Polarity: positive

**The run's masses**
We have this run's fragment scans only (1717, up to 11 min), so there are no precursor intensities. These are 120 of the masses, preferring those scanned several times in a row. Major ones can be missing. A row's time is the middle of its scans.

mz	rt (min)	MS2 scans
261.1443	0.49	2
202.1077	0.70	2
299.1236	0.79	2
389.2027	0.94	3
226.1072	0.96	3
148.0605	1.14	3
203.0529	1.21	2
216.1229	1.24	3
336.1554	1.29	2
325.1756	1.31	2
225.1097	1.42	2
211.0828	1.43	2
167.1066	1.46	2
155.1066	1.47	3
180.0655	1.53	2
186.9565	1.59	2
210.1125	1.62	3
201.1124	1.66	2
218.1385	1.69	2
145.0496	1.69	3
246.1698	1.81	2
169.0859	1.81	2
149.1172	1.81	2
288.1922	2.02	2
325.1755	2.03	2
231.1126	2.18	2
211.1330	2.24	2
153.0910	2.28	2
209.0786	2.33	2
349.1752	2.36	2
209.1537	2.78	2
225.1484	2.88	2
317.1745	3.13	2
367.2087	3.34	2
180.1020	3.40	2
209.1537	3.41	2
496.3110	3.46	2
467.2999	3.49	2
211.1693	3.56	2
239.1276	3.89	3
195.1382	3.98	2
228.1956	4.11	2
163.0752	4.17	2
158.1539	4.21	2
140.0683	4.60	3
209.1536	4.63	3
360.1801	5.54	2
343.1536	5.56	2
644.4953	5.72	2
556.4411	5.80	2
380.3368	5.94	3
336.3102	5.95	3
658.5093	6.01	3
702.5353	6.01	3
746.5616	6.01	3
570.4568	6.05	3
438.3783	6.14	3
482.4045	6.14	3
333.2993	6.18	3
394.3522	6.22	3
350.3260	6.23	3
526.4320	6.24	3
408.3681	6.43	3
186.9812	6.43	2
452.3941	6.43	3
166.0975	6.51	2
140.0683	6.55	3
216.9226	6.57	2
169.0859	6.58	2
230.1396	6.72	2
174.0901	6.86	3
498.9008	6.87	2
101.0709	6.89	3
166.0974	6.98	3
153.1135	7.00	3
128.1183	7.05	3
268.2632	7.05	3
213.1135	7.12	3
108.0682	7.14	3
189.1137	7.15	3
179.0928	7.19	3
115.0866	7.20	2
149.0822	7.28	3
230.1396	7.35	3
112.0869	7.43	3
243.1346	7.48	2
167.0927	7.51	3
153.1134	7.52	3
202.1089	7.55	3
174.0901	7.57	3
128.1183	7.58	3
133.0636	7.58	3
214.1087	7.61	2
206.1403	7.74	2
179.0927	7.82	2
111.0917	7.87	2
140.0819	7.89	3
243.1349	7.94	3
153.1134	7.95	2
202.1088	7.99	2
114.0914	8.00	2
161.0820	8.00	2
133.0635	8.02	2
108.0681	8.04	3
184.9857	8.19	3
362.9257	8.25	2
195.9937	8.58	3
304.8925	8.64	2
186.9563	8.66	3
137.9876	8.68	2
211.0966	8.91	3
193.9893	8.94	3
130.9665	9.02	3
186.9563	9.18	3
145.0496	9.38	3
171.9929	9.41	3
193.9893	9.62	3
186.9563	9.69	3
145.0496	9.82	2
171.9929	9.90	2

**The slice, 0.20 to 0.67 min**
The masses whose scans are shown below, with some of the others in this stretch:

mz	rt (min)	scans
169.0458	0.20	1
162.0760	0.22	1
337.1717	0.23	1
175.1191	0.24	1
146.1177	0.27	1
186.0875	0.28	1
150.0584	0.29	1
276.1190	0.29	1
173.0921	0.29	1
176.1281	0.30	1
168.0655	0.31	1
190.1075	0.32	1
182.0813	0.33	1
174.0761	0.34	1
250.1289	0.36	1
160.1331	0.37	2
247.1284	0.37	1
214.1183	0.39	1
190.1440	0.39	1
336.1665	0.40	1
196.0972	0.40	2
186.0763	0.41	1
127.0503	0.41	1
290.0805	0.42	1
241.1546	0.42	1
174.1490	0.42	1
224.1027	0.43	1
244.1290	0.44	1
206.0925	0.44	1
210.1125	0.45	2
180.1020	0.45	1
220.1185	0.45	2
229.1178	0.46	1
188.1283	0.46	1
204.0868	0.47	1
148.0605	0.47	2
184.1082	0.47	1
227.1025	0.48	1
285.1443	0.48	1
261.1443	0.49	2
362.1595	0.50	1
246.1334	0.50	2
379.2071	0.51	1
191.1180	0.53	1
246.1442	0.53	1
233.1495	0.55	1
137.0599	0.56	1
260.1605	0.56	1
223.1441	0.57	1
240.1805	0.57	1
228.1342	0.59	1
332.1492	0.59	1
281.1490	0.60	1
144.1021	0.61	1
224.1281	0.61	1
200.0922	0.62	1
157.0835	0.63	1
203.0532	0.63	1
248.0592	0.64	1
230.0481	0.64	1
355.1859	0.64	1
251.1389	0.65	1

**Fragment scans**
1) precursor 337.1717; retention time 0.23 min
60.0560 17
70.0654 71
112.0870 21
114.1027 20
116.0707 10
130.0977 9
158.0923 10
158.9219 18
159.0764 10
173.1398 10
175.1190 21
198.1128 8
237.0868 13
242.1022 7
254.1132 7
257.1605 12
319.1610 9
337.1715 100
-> C12H25N4O7+; most likely C12H24N4O7 as [M+H]+. No structure assigned. Estimated probability 0.96.
Ranked candidates for C12H24N4O7 [M+H]+:
N2-Fructopyranosylarginine, N=C(N)NCCCC(NCC1(O)OCC(O)C(O)C1O)C(=O)O: 22%
NC(N)=NCCCC(NCC(=O)C(O)C(O)C(O)CO)C(=O)O: 9%
NC(N)=NCCCC(NC1C(O)OC(CO)C(O)C1O)C(=O)O: 5%
something else: 64%

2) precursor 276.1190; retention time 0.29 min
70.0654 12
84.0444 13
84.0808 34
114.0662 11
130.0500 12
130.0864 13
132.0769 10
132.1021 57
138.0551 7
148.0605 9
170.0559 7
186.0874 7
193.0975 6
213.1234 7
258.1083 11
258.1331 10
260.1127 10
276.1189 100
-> Ion formula probably C10H18N3O6+. Estimated probability 0.81. Class: Carboxylic acids and derivatives.

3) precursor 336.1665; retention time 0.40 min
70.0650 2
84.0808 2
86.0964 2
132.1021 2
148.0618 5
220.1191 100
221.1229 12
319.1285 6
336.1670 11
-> C15H22N5O4+; most likely C15H21N5O4 as [M+H]+. No structure assigned. Estimated probability 0.93. Class: Purine nucleosides.

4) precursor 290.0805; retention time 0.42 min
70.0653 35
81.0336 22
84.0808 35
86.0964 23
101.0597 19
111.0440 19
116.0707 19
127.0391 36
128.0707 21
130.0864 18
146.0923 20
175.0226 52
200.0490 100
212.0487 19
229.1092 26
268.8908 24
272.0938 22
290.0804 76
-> By mass alone: 127.0391 C6H7O3+, 86.0964 C5H12N+, 84.0808 C5H10N+, 81.0336 C5H5O+, 70.0653 C4H8N+. Commonly read as 86.0964 (leucine or isoleucine immonium), 84.0808 (lysine or pipecolate immonium), 70.0653 (proline immonium), though other structures fit. Tentative formulas, best first: C10H16N3O5S+, score 0.64. If right, neutral C10H15N3O5S, [M+H]+.

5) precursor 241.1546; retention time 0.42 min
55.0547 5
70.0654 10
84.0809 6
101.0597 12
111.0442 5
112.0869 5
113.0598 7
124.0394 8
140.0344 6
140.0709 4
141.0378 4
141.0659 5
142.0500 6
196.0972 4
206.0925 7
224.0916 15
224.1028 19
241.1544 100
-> Neutral losses: C2H7N to 196.0972. Ion formula probably C12H21N2O3+. This scan alone may not settle the call. Estimated probability 0.88.

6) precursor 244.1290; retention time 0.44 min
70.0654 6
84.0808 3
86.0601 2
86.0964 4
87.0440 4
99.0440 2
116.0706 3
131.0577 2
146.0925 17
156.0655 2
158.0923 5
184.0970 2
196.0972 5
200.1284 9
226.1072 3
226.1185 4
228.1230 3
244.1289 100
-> C10H18N3O4+; most likely C10H17N3O4 as [M+H]+. No structure assigned. Estimated probability 0.83.

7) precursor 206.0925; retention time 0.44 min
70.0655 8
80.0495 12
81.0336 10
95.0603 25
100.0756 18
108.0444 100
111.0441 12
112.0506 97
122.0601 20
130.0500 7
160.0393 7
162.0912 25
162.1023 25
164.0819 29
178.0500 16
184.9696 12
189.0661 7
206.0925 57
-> Ion formula probably C10H12N3O2+. Estimated probability 0.81.

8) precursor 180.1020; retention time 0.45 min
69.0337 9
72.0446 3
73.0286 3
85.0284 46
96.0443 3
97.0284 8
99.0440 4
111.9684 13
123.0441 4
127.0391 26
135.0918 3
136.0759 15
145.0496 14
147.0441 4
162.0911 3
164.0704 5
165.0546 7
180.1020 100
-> By mass alone: 136.0759 C8H10NO+, 123.0441 C7H7O2+, 97.0284 C5H5O2+, 85.0284 C4H5O2+, 69.0337 C4H5O+. Commonly read as 136.0759 (tyrosine immonium), though other structures fit.

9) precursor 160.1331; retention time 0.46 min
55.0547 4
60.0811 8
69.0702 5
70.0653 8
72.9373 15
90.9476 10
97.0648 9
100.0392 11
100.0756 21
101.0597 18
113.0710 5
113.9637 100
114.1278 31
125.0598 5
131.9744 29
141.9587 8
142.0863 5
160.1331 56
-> Neutral losses: CH2O2 to 114.1278, C3H9N to 101.0597. The ion is C8H18NO2+. Some main peaks are unassigned, so the spectrum may be mixed.

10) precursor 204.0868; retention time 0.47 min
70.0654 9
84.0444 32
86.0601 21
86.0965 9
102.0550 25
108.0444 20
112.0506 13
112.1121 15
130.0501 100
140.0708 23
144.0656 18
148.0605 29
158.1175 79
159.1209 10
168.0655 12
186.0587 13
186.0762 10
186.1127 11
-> Neutral losses: 2 H2O to 168.0655, C2H4O2 to 144.0656, CH2O2 + H2O to 140.0708. [M+H]+ of C8H13NO5; a weak lead is 2-(propanoylamino)pentanedioic acid, CCC(=O)NC(CCC(=O)O)C(=O)O or something close to it. Estimated probability 0.58. Class: Carboxylic acids and derivatives.
Ranked candidates for C8H13NO5 [M+H]+:
2-(propanoylamino)pentanedioic acid, CCC(=O)NC(CCC(=O)O)C(=O)O: 41%
something else: 59%

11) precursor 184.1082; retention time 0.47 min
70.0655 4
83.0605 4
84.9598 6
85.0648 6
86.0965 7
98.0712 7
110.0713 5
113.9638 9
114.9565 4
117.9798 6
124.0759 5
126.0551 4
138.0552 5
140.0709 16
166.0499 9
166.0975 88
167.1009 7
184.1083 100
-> Neutral losses: H2O to 166.0975. Ion formula probably C8H14N3O2+. Estimated probability 0.63.

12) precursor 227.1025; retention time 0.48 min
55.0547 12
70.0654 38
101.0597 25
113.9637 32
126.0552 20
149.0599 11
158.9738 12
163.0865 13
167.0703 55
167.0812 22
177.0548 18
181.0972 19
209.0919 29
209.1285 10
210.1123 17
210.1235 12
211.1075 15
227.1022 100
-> Comes out with scan 6, and the two masses fit one molecule, C10H17N3O4, as [M+H]+ there and [M+H-NH3]+ here. That would make the ion C10H15N2O4+.
Ranked candidates for C10H14N2O4 [M+H]+:
Cyclo(Pro-Glu), O=C(O)CCC1NC(=O)C2CCCN2C1=O: 19%
O=C(O)CCC1C=NC(CCC(=O)O)C=N1: 9%
Carbidopa, CC(Cc1ccc(O)c(O)c1)(NN)C(=O)O: 6%
Pelopurin B, O=C1N2CCCC2(O)C(=O)N2CCCC12O: 5%
something else: 61%

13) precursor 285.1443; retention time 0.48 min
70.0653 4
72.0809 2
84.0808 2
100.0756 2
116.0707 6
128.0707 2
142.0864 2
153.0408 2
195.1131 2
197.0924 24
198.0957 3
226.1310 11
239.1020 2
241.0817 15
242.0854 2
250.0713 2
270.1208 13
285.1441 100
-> Likely Palythene, CC=CN=C1CC(O)(CO)CC(NCC(=O)O)=C1OC (C13H20N2O5, [M+H]+). Estimated probability 0.70. Class: Carboxylic acids and derivatives.
Ranked candidates for C13H20N2O5 [M+H]+:
Palythene, CC=CN=C1CC(O)(CO)CC(NCC(=O)O)=C1OC: 70%
COC1=C(NCC(=O)O)CCCCCC1=NCC(=O)O: 4%
something else: 26%

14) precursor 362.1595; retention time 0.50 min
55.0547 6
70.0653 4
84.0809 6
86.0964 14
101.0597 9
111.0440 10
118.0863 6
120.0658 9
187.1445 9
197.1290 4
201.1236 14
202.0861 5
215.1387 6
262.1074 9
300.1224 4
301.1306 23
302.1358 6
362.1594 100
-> By mass alone: 120.0658 C4H10NO3+, 111.0440 C6H7O2+, 101.0597 C5H9O2+, 86.0964 C5H12N+, 55.0547 C4H7+. Commonly read as 86.0964 (leucine or isoleucine immonium), though other structures fit.

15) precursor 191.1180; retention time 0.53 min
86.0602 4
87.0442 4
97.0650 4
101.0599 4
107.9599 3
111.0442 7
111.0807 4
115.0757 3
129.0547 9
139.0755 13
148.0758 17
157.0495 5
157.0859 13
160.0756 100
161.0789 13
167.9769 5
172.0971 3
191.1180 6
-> C11H15N2O+; most likely C11H14N2O as [M+H]+. No structure assigned. Estimated probability 0.90. Class: Indoles and derivatives.
Ranked candidates for C11H14N2O [M+H]+:
N-Methylserotonin, CNCCc1c[nH]c2ccc(O)cc12: 47%
Norpsilocin, CNCCc1c[nH]c2cccc(O)c12: 18%
alline, CN1CCC2(O)c3ccccc3NC12: 4%
something else: 31%

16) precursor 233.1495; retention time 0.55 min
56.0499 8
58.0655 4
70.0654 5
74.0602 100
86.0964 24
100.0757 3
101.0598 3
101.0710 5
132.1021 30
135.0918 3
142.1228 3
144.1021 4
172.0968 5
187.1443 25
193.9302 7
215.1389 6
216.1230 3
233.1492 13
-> Neutral losses: CH2O2 to 187.1443. C10H21N2O4+; most likely C10H20N2O4 as [M+H]+. No structure assigned. Estimated probability 0.96. Class: Carboxylic acids and derivatives.

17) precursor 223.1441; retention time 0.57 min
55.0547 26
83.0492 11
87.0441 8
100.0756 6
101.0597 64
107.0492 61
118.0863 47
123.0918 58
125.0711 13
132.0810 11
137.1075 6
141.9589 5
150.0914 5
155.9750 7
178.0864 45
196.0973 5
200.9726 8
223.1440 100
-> Neutral losses: C2H7N to 178.0864, C3H9NO2 to 132.0810. Ion formula probably C12H19N2O2+. Estimated probability 0.87.

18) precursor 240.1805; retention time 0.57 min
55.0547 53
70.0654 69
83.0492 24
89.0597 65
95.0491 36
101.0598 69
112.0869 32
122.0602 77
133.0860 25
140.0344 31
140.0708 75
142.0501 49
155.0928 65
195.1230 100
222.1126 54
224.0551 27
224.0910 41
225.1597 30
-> Neutral losses: C2H7N to 195.1230. The ion is C10H26NO5+. This scan alone may not settle the call.

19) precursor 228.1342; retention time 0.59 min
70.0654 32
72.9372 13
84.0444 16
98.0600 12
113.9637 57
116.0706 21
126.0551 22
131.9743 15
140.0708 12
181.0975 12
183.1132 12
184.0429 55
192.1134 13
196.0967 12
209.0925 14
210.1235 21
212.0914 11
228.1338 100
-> Neutral losses: H2O to 210.1235, 2 H2O to 192.1134, CH3NO to 183.1132. Ion formula probably C10H18N3O3+. This scan alone may not settle the call. Estimated probability 0.89.
Ranked candidates for C10H17N3O3 [M+H]+:
CC(O)CNC(Cc1cncn1C)C(=O)O: 14%
CC(CO)NC(Cc1cncn1C)C(=O)O: 6%
something else: 80%

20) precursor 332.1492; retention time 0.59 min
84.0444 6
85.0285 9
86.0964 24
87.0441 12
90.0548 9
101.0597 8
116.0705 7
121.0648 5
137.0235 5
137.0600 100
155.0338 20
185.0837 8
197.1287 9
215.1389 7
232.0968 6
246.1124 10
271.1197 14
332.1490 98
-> Ion formula probably C18H22NO5+. Estimated probability 0.73.

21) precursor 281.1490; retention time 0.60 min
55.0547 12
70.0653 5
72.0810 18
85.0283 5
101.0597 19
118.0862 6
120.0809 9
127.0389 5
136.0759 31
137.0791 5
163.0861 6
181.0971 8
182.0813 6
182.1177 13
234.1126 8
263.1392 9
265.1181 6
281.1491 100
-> Neutral losses: H2O to 263.1392. [M+H]+ of C14H20N2O4; probably Val-Tyr, CC(C)C(N)C(=O)NC(Cc1ccc(O)cc1)C(=O)O or a near isomer. Estimated probability 0.71. Class: Carboxylic acids and derivatives.
Ranked candidates for C14H20N2O4 [M+H]+:
Val-Tyr, CC(C)C(N)C(=O)NC(Cc1ccc(O)cc1)C(=O)O: 11%
something else: 89%

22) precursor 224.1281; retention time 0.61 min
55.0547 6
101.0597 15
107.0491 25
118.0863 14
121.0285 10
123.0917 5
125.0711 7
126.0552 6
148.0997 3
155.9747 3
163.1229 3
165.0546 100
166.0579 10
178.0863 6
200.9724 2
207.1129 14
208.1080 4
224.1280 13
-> Neutral losses: C3H9N to 165.0546. Ion formula probably C12H18NO3+. Estimated probability 0.90.

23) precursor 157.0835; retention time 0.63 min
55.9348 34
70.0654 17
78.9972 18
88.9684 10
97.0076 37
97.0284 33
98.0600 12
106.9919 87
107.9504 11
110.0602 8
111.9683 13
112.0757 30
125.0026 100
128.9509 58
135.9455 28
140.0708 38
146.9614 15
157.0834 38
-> By mass alone: 112.0757 C6H10NO+, 110.0602 C6H8NO+, 98.0600 C5H8NO+, 97.0284 C5H5O2+.

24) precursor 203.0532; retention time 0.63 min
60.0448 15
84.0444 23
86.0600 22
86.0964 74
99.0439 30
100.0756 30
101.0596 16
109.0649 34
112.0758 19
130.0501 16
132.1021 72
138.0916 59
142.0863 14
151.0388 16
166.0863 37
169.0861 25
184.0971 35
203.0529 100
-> Ion formula probably C7H8N4NaO2+. Another ion of the same compound would help confirm this.

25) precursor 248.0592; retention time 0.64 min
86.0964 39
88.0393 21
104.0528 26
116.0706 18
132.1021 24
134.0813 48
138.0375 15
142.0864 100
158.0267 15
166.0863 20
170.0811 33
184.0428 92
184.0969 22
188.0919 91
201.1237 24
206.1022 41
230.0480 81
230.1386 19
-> Neutral losses: H2O to 230.0480, CH2O2 + H2O to 184.0428. C9H14NO5S+; most likely C9H13NO5S as [M+H]+. No structure assigned. Estimated probability 0.88. Class: Carboxylic acids and derivatives.
Ranked candidates for C9H13NO5S [M+H]+:
CSCCC(NC(=O)C=CC(=O)O)C(=O)O: 35%
something else: 65%

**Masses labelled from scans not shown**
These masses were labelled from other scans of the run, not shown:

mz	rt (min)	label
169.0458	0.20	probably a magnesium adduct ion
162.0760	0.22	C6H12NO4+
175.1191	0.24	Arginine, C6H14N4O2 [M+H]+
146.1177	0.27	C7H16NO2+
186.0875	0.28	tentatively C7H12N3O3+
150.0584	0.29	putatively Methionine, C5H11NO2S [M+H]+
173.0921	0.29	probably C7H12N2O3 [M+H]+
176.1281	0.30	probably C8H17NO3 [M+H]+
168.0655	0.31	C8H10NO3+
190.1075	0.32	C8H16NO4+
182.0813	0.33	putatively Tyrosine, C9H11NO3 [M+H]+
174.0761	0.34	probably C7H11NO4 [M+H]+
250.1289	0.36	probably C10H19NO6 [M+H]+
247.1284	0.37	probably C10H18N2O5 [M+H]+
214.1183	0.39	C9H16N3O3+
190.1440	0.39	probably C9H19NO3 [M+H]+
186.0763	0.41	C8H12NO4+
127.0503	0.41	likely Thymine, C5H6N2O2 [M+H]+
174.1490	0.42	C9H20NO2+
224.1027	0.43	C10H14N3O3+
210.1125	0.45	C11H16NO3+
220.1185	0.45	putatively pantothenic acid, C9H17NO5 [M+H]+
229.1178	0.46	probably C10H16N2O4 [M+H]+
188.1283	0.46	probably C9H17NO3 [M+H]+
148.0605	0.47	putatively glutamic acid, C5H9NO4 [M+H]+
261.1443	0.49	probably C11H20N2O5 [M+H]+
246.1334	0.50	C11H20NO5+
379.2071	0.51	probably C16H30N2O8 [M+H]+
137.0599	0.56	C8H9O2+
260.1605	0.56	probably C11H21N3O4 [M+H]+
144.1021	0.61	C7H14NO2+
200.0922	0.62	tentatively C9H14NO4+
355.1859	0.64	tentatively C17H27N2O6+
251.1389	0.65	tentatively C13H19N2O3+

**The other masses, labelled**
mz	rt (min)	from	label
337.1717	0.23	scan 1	probably C12H24N4O7 [M+H]+
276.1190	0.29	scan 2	tentatively C10H18N3O6+
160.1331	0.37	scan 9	probably C8H18NO2+ (the spectrum may be mixed)
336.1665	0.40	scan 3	probably C15H21N5O4 [M+H]+
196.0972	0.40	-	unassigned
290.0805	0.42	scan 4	unassigned
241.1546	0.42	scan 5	tentatively C12H21N2O3+
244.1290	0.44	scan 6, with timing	probably [M+NH4]+ of the molecule that gives 227.1025 (C10H14N2O4)
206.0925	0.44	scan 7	tentatively C10H12N3O2+
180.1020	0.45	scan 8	unassigned
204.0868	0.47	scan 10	tentatively 2-(propanoylamino)pentanedioic acid or an isomer, C8H13NO5 [M+H]+
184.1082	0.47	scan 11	tentatively C8H14N3O2+
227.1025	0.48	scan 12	probably C10H14N2O4 [M+H]+
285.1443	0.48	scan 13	likely Palythene, C13H20N2O5 [M+H]+
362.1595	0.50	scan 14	unassigned
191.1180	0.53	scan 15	probably C11H14N2O [M+H]+
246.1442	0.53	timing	probably [M+NH4]+ of the molecule that gives 229.1178 (C10H16N2O4)
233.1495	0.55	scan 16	probably C10H20N2O4 [M+H]+
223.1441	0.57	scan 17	tentatively C12H19N2O2+
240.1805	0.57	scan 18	probably C10H26NO5+
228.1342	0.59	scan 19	tentatively C10H18N3O3+
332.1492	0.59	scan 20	tentatively C18H22NO5+
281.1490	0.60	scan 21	likely Val-Tyr or an isomer, C14H20N2O4 [M+H]+
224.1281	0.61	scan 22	tentatively C12H18NO3+
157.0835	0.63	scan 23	unassigned
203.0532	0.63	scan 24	tentatively C7H8N4NaO2+
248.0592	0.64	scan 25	probably C9H13NO5S [M+H]+
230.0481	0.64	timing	probably [M+H-H2O]+ of the molecule that gives 248.0592 (C9H13NO5S)

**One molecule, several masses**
- At 0.46 min, 2 masses probably come from one molecule, C10H16N2O4: 229.1178 [M+H]+ and 246.1442 [M+NH4]+.
- At 0.48 min, 2 masses probably come from one molecule, C10H14N2O4: 227.1025 [M+H]+ and 244.1290 [M+NH4]+.
- At 0.64 min, 2 masses probably come from one molecule, C9H13NO5S: 248.0592 [M+H]+ and 230.0481 [M+H-H2O]+.